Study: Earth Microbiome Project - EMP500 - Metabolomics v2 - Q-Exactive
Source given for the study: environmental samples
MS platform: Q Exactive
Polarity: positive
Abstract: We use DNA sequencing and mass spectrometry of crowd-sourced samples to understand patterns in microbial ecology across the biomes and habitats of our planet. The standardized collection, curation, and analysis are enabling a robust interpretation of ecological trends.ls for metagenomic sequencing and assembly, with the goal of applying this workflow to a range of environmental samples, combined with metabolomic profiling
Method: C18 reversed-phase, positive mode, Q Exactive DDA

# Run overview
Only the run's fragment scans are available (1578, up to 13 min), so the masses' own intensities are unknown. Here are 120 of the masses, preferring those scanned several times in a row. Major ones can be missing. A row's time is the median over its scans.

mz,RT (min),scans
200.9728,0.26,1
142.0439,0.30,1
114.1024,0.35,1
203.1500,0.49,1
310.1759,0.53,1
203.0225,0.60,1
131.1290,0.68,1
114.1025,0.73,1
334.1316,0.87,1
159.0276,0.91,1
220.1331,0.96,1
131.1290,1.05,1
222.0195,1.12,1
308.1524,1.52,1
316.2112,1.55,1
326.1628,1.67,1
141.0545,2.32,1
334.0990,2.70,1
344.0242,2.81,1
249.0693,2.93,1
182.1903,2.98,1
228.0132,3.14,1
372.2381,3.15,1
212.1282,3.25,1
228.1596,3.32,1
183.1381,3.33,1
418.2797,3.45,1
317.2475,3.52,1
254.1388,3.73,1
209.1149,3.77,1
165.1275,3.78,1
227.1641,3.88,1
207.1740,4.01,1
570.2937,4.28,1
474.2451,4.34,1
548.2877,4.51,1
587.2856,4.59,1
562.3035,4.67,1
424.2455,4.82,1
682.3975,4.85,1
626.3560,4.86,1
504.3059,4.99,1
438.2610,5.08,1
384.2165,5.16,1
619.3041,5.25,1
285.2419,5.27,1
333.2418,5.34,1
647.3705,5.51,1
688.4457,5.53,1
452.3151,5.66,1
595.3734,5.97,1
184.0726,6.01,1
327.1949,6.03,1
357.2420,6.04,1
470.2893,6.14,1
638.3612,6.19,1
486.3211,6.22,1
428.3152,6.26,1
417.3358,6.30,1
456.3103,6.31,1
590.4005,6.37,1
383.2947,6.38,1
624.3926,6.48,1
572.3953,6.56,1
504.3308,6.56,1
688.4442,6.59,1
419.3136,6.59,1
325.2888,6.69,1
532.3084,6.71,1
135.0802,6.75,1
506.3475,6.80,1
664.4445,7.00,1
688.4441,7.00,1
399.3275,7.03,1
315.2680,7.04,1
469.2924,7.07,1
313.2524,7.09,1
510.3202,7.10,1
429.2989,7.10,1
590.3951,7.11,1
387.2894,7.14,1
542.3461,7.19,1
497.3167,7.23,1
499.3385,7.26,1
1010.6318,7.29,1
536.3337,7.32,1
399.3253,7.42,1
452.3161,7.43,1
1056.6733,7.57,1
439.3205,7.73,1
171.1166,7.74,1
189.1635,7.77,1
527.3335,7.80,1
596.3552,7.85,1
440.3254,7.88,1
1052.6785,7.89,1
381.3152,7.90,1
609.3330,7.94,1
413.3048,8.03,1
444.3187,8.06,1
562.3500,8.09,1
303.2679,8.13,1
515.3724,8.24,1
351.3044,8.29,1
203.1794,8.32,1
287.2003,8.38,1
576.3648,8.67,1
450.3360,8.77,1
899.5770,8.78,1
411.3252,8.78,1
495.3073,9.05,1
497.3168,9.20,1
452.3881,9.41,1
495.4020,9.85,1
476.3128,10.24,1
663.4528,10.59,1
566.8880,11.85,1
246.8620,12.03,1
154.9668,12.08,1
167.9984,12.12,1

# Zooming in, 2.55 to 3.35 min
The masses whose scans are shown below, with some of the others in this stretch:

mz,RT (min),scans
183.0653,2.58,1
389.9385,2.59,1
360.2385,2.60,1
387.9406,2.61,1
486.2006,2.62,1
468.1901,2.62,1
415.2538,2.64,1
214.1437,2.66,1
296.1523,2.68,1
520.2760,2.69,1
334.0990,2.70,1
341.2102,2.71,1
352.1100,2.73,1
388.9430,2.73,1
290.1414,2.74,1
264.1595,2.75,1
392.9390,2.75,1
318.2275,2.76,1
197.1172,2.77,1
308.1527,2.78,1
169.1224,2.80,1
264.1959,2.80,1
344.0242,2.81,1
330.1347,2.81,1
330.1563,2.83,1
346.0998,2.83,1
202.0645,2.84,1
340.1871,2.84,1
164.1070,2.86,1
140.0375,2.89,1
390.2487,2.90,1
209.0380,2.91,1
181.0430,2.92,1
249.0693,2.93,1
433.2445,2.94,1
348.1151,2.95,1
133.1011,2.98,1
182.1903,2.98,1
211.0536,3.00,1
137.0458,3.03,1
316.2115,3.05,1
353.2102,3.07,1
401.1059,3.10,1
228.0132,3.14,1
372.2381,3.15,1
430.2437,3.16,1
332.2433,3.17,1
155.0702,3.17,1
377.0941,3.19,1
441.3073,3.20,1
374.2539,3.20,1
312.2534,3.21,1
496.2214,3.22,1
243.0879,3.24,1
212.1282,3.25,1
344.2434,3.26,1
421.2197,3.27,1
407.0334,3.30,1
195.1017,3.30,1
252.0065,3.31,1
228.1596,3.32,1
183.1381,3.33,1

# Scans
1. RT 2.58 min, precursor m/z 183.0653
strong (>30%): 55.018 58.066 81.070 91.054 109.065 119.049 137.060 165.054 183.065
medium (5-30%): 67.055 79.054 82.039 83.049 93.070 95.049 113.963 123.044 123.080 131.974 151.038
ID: Composition C9H11O4+; not identified further. (p = 1.00).
Peaks:
  55.018: C3H3O+
  67.055: C5H7+
  79.054: C6H7+
  81.070: C6H9+
  83.049: C5H7O+
  91.054: C7H7+
  93.070: C7H9+
  95.049: C6H7O+
  109.065: C7H9O+
  119.049: C8H7O+
  123.044: C7H7O2+
  137.060: C8H9O2+
  151.038: C8H7O3+
  165.054: C9H9O3+
  183.065: C9H11O4+ precursor

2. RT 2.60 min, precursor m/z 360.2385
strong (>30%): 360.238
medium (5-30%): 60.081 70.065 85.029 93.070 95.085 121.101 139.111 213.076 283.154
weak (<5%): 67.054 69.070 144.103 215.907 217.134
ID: Lipid: CAR 11:1;O2 (C18H33NO6, [M+H]+). Only the carbons, unsaturation and extra oxygens of the chain are known.
Peaks:
  60.081: C3H10N+
  67.054: C5H7+
  69.070: C5H9+
  70.065: C4H8N+
  85.029: C4H5O2+
  93.070: C7H9+
  95.085: C7H11+
  139.111: C9H15O+
  144.103: C7H14NO2+
  283.154: C15H23O5+
  360.238: C18H34NO6+ precursor

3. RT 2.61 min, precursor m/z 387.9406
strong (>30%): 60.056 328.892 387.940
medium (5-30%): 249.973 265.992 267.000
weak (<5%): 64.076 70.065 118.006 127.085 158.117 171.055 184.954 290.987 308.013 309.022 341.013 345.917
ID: C11H12Br2N5O+; most likely C11H11Br2N5O as [M+H]+. No structure assigned. (p = 0.97). Class: Carboxylic acids and derivatives.
Chance of each structure for C11H11Br2N5O [M+H]+:
  cylindradine A, NC1=NC2c3[nH]c(Br)c(Br)c3C(=O)N3CCCC23N1: 0.17
  Dibromoisophakellin, N=C1NC2c3c([nH]c(Br)c3Br)C(=O)N3CCCC23N1: 0.13
  Dibromophakellin - CASMI2016 Category 1 - Challenge 6, NC1=NC2n3c(cc(Br)c3Br)C(=O)N3CCCC23N1: 0.06
  not listed: 0.64
Peaks:
  171.055: C10H7N2O+
  249.973: C8H5BrN5+
  265.992: C10H9BrN3O+
  328.892: C10H7Br2N2O+
  387.940: C11H12Br2N5O+ precursor

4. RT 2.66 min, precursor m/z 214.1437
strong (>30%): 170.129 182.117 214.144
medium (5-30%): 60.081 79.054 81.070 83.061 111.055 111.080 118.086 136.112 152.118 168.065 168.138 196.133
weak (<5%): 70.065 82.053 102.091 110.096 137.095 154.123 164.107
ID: Composition C11H20NO3+; not identified further. (p = 0.99).
Peaks:
  60.081: C3H10N+
  79.054: C6H7+
  81.070: C6H9+
  111.080: C7H11O+
  118.086: C5H12NO2+
  136.112: C9H14N+
  168.138: C10H18NO+
  182.117: C10H16NO2+
  196.133: C11H18NO2+
  214.144: C11H20NO3+ precursor

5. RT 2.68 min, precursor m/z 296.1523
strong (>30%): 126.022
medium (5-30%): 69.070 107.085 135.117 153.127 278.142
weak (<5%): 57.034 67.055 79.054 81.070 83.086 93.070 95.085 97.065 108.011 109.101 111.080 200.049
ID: C12H26NO5S+; most likely C12H25NO5S as [M+H]+. No structure assigned. (p = 0.98).
Peaks:
  69.070: C5H9+
  93.070: C7H9+
  97.065: C6H9O+
  107.085: C8H11+
  126.022: C2H8NO3S+
  153.127: C10H17O+
  278.142: C12H24NO4S+

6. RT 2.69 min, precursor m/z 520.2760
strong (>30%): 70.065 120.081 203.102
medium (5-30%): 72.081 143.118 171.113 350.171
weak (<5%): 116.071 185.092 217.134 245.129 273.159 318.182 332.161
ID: C25H38N5O7+; most likely C25H37N5O7 as [M+H]+. No structure assigned. (p = 1.00). Class: Polypeptides.
Chance of each structure for C25H37N5O7 [M+H]+:
  CC(N)C(=O)NC(C(=O)NC(Cc1ccccc1)C(=O)N1CCCC1C(=O)NC(CO)C(=O)O)C(C)C (in silico): 0.14
  not listed: 0.86
Peaks:
  70.065: C4H8N+
  72.081: C4H10N+
  120.081: C8H10N+
  143.118: C7H15N2O+
  171.113: C8H15N2O2+
  203.102: C8H15N2O4+
  217.134: C13H17N2O+
  245.129: C14H17N2O2+
  318.182: C17H24N3O3+
  350.171: C17H24N3O5+

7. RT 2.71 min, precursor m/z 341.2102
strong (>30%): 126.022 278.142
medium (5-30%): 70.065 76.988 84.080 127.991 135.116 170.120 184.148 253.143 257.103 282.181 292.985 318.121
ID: Tentative composition C14H33N2O5S+. (p = 0.68).
Peaks:
  70.065: C4H8N+
  84.080: C5H10N+
  126.022: C2H8NO3S+
  278.142: C12H24NO4S+

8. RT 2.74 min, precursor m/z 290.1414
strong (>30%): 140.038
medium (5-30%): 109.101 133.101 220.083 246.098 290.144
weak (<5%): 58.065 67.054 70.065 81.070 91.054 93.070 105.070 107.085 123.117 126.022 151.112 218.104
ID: Tentative composition C13H24NO4S+. A better scan would help confirm this. (p = 0.78).
Peaks:
  81.070: C6H9+
  109.101: C8H13+
  140.038: C3H10NO3S+
  290.144: C13H24NO4S+ precursor

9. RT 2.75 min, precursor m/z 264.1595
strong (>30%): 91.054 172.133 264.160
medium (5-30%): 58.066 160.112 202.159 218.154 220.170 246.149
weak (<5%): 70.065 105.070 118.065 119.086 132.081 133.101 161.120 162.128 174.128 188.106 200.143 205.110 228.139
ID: Composition C15H22NO3+; not identified further. (p = 0.99).
Peaks:
  58.066: C3H8N+
  91.054: C7H7+
  105.070: C8H9+
  132.081: C9H10N+
  160.112: C11H14N+
  172.133: C9H18NO2+
  188.106: C12H14NO+
  202.159: C14H20N+
  218.154: C14H20NO+
  220.170: C14H22NO+
  246.149: C15H20NO2+
  264.160: C15H22NO3+ precursor

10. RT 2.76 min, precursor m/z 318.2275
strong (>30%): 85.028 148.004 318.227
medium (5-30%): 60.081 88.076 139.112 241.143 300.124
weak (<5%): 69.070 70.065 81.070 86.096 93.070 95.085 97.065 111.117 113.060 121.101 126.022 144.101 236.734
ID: Lipid: CAR 9:0;O (C16H31NO5, [M+H]+).
Peaks:
  60.081: C3H10N+
  85.028: C4H5O2+
  88.076: C4H10NO+
  139.112: C9H15O+
  241.143: C13H21O4+
  318.227: C16H32NO5+ precursor

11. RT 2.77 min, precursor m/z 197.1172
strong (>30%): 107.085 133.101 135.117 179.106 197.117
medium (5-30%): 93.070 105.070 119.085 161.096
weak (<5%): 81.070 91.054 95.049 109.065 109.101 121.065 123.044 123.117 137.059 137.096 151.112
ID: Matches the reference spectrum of Loliolide. Formula C11H16O3, ion [M+H]+, structure CC1(C)CC(O)CC2(C)OC(=O)C=C12.
Peaks:
  81.070: C6H9+
  91.054: C7H7+
  93.070: C7H9+
  95.049: C6H7O+
  105.070: C8H9+
  107.085: C8H11+
  109.065: C7H9O+
  109.101: C8H13+
  119.085: C9H11+
  121.065: C8H9O+
  123.044: C7H7O2+
  137.059: C8H9O2+
  137.096: C9H13O+
  151.112: C10H15O+
  161.096: C11H13O+
  179.106: C11H15O2+
  197.117: C11H17O3+ precursor

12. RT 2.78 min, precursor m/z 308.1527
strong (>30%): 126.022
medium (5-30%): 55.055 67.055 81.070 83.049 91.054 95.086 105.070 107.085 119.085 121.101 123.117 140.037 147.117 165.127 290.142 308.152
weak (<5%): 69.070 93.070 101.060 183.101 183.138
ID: A weak lead: FA 11:1;O amide of taurine, C13H25NO5S, [M+H]+. (p = 0.52).
Peaks:
  55.055: C4H7+
  67.055: C5H7+
  81.070: C6H9+
  83.049: C5H7O+
  91.054: C7H7+
  93.070: C7H9+
  95.086: C7H11+
  101.060: C5H9O2+
  105.070: C8H9+
  107.085: C8H11+
  119.085: C9H11+
  126.022: C2H8NO3S+
  140.037: C3H10NO3S+
  147.117: C11H15+
  165.127: C11H17O+
  183.138: C11H19O2+
  290.142: C13H24NO4S+
  308.152: C13H26NO5S+ precursor

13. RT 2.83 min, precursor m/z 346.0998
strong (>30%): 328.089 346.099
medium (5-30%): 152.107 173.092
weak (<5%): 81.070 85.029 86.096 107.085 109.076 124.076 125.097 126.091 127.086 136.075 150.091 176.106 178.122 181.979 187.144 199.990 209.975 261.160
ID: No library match. Formula candidates: C11H16N5O8+ 0.33; C17H14F2N3O3+ 0.09; C12H20N5O3S2+ 0.08. Losses from the precursor: H2O to 328.089. By mass alone: 173.092 C7H13N2O3+, 152.107 C9H14NO+, 136.075 C8H10NO+, 125.097 C8H13O+, 124.076 C7H10NO+, 109.076 C6H9N2+, 107.085 C8H11+, 86.096 C5H12N+, 85.029 C4H5O2+.

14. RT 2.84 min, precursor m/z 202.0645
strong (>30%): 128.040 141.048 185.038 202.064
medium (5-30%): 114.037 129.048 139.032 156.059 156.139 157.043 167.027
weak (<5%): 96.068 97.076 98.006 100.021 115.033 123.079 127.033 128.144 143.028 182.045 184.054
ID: Tentatively Ovothiol A, Cn1cnc(S)c1CC(N)C(=O)O (C7H11N3O2S, [M+H]+). (p = 0.54). Class: Carboxylic acids and derivatives.
Chance of each structure for C7H11N3O2S [M+H]+:
  Ovothiol A, Cn1cnc(S)c1CC(N)C(=O)O: 0.54
  Cn1cnc(CC(N)C(=O)O)c1S: 0.09
  Cn1c(CC(N)C(=O)O)c[nH]c1=S: 0.05
  not listed: 0.32
Peaks:
  100.021: C4H6NS+
  114.037: C5H8NS+
  115.033: C4H7N2S+
  127.033: C5H7N2S+
  129.048: C5H9N2S+
  139.032: C6H7N2S+
  141.048: C6H9N2S+
  156.059: C6H10N3S+
  157.043: C6H9N2OS+
  167.027: C7H7N2OS+
  185.038: C7H9N2O2S+
  202.064: C7H12N3O2S+ precursor

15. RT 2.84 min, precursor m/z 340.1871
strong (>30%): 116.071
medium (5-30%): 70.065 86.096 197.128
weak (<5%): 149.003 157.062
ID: Tentatively CCC(C)C(NC(=O)C1CCC(=O)N1)C(=O)N1CCCC1C(=O)O or a related isomer (C16H25N3O5, [M+H]+). (p = 0.60).
Peaks:
  70.065: C4H8N+
  86.096: C5H12N+
  116.071: C5H10NO2+
  197.128: C10H17N2O2+

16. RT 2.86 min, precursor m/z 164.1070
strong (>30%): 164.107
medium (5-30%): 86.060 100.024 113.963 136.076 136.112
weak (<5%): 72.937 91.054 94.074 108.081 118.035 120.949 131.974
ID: C10H14NO+; most likely C10H13NO as [M+H]+. No structure assigned. (p = 0.86).
Peaks:
  86.060: C4H8NO+
  91.054: C7H7+
  108.081: C7H10N+
  136.076: C8H10NO+
  136.112: C9H14N+
  164.107: C10H14NO+ precursor

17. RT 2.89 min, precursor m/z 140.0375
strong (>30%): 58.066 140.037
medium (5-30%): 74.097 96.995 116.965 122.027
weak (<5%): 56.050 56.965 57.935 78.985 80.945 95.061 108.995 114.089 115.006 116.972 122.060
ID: Likely N-Methyltaurine, CNCCS(=O)(=O)O (C3H9NO3S, [M+H]+). (p = 0.77).
Chance of each structure for C3H9NO3S [M+H]+:
  N-Methyltaurine, CNCCS(=O)(=O)O: 0.77
  not listed: 0.23
Peaks:
  58.066: C3H8N+
  96.995: CH5O3S+
  122.027: C3H8NO2S+
  140.037: C3H10NO3S+ precursor

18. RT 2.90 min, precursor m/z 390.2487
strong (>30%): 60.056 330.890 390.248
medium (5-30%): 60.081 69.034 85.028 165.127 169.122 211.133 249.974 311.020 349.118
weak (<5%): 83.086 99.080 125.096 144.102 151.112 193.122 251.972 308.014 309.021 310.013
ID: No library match. No confident formula. By mass alone: 169.122 C10H17O2+, 165.127 C11H17O+, 85.028 C4H5O2+, 69.034 C4H5O+, 60.081 C3H10N+. Commonly read as 85.028 (the acylcarnitine marker), though other structures fit.

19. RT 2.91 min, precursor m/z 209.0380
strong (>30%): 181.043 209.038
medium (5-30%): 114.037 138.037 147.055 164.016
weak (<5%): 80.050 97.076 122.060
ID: Best formula C9H8N2O2S as [M+H]+; not identified further.
Peaks:
  138.037: C7H8NS+
  147.055: C8H7N2O+
  164.016: C8H6NOS+
  181.043: C8H9N2OS+
  209.038: C9H9N2O2S+ precursor

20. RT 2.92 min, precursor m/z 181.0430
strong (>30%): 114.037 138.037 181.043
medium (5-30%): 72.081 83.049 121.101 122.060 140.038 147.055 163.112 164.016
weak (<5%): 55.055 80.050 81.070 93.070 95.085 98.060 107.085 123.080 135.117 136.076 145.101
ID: Composition C8H9N2OS+; not identified further. (p = 0.94).
Peaks:
  55.055: C4H7+
  80.050: C5H6N+
  81.070: C6H9+
  83.049: C5H7O+
  93.070: C7H9+
  114.037: C5H8NS+
  122.060: C7H8NO+
  138.037: C7H8NS+
  147.055: C8H7N2O+
  164.016: C8H6NOS+
  181.043: C8H9N2OS+ precursor

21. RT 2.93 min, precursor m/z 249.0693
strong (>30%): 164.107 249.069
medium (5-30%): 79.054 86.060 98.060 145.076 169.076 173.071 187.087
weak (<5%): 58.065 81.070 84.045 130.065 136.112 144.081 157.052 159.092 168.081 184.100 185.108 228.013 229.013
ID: Composition C12H13N2O2S+; not identified further. A better scan would help confirm this.

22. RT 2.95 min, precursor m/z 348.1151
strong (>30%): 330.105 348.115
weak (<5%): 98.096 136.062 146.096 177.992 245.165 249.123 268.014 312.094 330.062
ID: Tentative composition C17H16F2N3O3+. (p = 0.73).
Peaks:
  146.096: C10H12N+
  330.105: C17H14F2N3O2+
  348.115: C17H16F2N3O3+ precursor

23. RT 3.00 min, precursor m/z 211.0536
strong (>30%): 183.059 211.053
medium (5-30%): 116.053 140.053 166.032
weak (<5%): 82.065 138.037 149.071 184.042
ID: Composition C9H11N2O2S+; not identified further. (p = 0.99).
Peaks:
  140.053: C7H10NS+
  149.071: C8H9N2O+
  166.032: C8H8NOS+
  183.059: C8H11N2OS+
  184.042: C8H10NO2S+
  211.053: C9H11N2O2S+ precursor

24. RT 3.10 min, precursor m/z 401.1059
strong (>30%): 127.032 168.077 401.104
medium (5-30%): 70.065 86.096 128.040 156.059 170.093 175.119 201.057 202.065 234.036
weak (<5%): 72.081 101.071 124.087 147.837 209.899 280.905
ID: C14H21N6O4S2+; most likely C14H20N6O4S2 as [M+H]+. No structure assigned. (p = 0.93).
Chance of each structure for C14H20N6O4S2 [M+H]+:
  ovothiol A disulfide, Cn1cnc(SSc2ncn(C)c2CC(N)C(=O)O)c1CC(N)C(=O)O: 0.44
  Cn1cnc(CC(N)C(=O)O)c1SSc1c(CC(N)C(=O)O)ncn1C: 0.14
  not listed: 0.42
Peaks:
  70.065: C4H8N+
  86.096: C5H12N+
  124.087: C6H10N3+
  127.032: C5H7N2S+
  156.059: C6H10N3S+
  168.077: C7H10N3O2+
  170.093: C7H12N3O2+
  175.119: C6H15N4O2+
  201.057: C9H13O3S+
  202.065: C7H12N3O2S+
  234.036: C7H12N3O2S2+
  401.104: C14H21N6O4S2+ precursor

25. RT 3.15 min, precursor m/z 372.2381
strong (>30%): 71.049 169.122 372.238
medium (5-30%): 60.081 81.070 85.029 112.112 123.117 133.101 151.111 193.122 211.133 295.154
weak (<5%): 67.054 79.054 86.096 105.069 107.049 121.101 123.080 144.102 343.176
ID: Composition C19H34NO6+; not identified further. (p = 0.94).
Peaks:
  60.081: C3H10N+
  67.054: C5H7+
  71.049: C4H7O+
  79.054: C6H7+
  81.070: C6H9+
  85.029: C4H5O2+
  86.096: C5H12N+
  105.069: C8H9+
  107.049: C7H7O+
  112.112: C7H14N+
  123.080: C8H11O+
  144.102: C7H14NO2+
  151.111: C10H15O+
  169.122: C10H17O2+
  193.122: C12H17O2+
  211.133: C12H19O3+
  295.154: C16H23O5+
  372.238: C19H34NO6+ precursor

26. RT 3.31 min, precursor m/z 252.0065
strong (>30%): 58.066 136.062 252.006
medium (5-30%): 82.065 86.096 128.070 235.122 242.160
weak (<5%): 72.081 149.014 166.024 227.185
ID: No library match. No confident formula.

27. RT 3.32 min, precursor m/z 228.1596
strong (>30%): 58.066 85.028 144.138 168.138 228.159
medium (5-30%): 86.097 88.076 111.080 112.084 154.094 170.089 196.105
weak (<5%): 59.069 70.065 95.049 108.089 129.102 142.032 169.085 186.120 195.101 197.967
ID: Tentative composition C12H22NO3+. (p = 0.80).
Peaks:
  58.066: C3H8N+
  85.028: C4H5O2+
  86.097: C5H12N+
  88.076: C4H10NO+
  111.080: C7H11O+
  144.138: C8H18NO+
  168.138: C10H18NO+
  228.159: C12H22NO3+ precursor

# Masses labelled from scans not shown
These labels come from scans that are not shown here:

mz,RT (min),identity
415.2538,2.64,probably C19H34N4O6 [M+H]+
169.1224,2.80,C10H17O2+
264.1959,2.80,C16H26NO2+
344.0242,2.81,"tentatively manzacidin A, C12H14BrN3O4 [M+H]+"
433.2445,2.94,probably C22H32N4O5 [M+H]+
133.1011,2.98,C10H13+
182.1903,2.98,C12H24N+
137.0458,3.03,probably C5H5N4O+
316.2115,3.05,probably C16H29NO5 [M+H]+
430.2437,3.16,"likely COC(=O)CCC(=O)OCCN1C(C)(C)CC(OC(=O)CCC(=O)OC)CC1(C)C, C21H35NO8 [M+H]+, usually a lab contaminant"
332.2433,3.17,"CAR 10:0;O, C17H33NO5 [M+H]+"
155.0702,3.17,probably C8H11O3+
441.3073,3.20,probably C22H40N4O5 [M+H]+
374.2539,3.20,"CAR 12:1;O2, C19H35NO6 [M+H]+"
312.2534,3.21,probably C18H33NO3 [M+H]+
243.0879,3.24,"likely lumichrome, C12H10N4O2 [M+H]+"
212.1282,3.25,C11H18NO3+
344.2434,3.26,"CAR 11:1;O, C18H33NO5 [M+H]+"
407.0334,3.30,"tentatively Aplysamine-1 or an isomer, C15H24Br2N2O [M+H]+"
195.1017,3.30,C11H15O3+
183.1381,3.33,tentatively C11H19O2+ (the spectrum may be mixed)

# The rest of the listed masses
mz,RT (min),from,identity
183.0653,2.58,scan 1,C9H11O4+
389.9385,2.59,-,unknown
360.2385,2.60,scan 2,"CAR 11:1;O2, C18H33NO6 [M+H]+"
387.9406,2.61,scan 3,probably C11H11Br2N5O [M+H]+
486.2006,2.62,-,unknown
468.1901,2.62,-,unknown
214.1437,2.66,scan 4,C11H20NO3+
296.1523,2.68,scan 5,probably C12H25NO5S [M+H]+
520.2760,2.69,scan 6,probably C25H37N5O7 [M+H]+
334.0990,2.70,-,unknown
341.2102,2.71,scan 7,tentatively C14H33N2O5S+
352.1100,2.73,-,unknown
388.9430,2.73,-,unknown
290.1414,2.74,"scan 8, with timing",probably [M+H-H2O]+ of the molecule that gives 308.1527 (tentatively FA 11:1;O amide of taurine)
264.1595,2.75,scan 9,C15H22NO3+
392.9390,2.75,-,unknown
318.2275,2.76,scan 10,"CAR 9:0;O, C16H31NO5 [M+H]+"
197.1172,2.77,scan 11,"putatively Loliolide, C11H16O3 [M+H]+"
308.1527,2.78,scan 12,"tentatively FA 11:1;O amide of taurine, C13H25NO5S [M+H]+"
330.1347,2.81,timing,probably [M+Na]+ of the molecule that gives 308.1527 (tentatively FA 11:1;O amide of taurine)
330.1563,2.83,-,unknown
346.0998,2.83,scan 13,unknown
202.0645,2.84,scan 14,"tentatively Ovothiol A, C7H11N3O2S [M+H]+"
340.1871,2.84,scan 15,"tentatively CCC(C)C(NC(=O)C1CCC(=O)N1)C(=O)N1CCCC1C(=O)O or an isomer, C16H25N3O5 [M+H]+"
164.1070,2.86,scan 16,probably C10H13NO [M+H]+
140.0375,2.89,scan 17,"likely N-Methyltaurine, C3H9NO3S [M+H]+"
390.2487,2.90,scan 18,unknown
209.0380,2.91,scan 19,probably C9H8N2O2S [M+H]+
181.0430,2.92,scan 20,C8H9N2OS+
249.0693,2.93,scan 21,probably C12H13N2O2S+
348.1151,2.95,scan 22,tentatively C17H16F2N3O3+
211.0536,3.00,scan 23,C9H11N2O2S+
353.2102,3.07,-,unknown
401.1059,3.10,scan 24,probably C14H20N6O4S2 [M+H]+
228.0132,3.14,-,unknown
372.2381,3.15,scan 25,C19H34NO6+
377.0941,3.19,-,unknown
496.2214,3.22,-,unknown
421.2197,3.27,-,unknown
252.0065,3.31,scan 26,unknown
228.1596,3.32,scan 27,tentatively C12H22NO3+

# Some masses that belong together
- At 2.78 min, 3 masses probably come from one molecule, tentatively FA 11:1;O amide of taurine (C13H25NO5S): 308.1527 [M+H]+, 330.1347 [M+Na]+ and 290.1414 [M+H-H2O]+.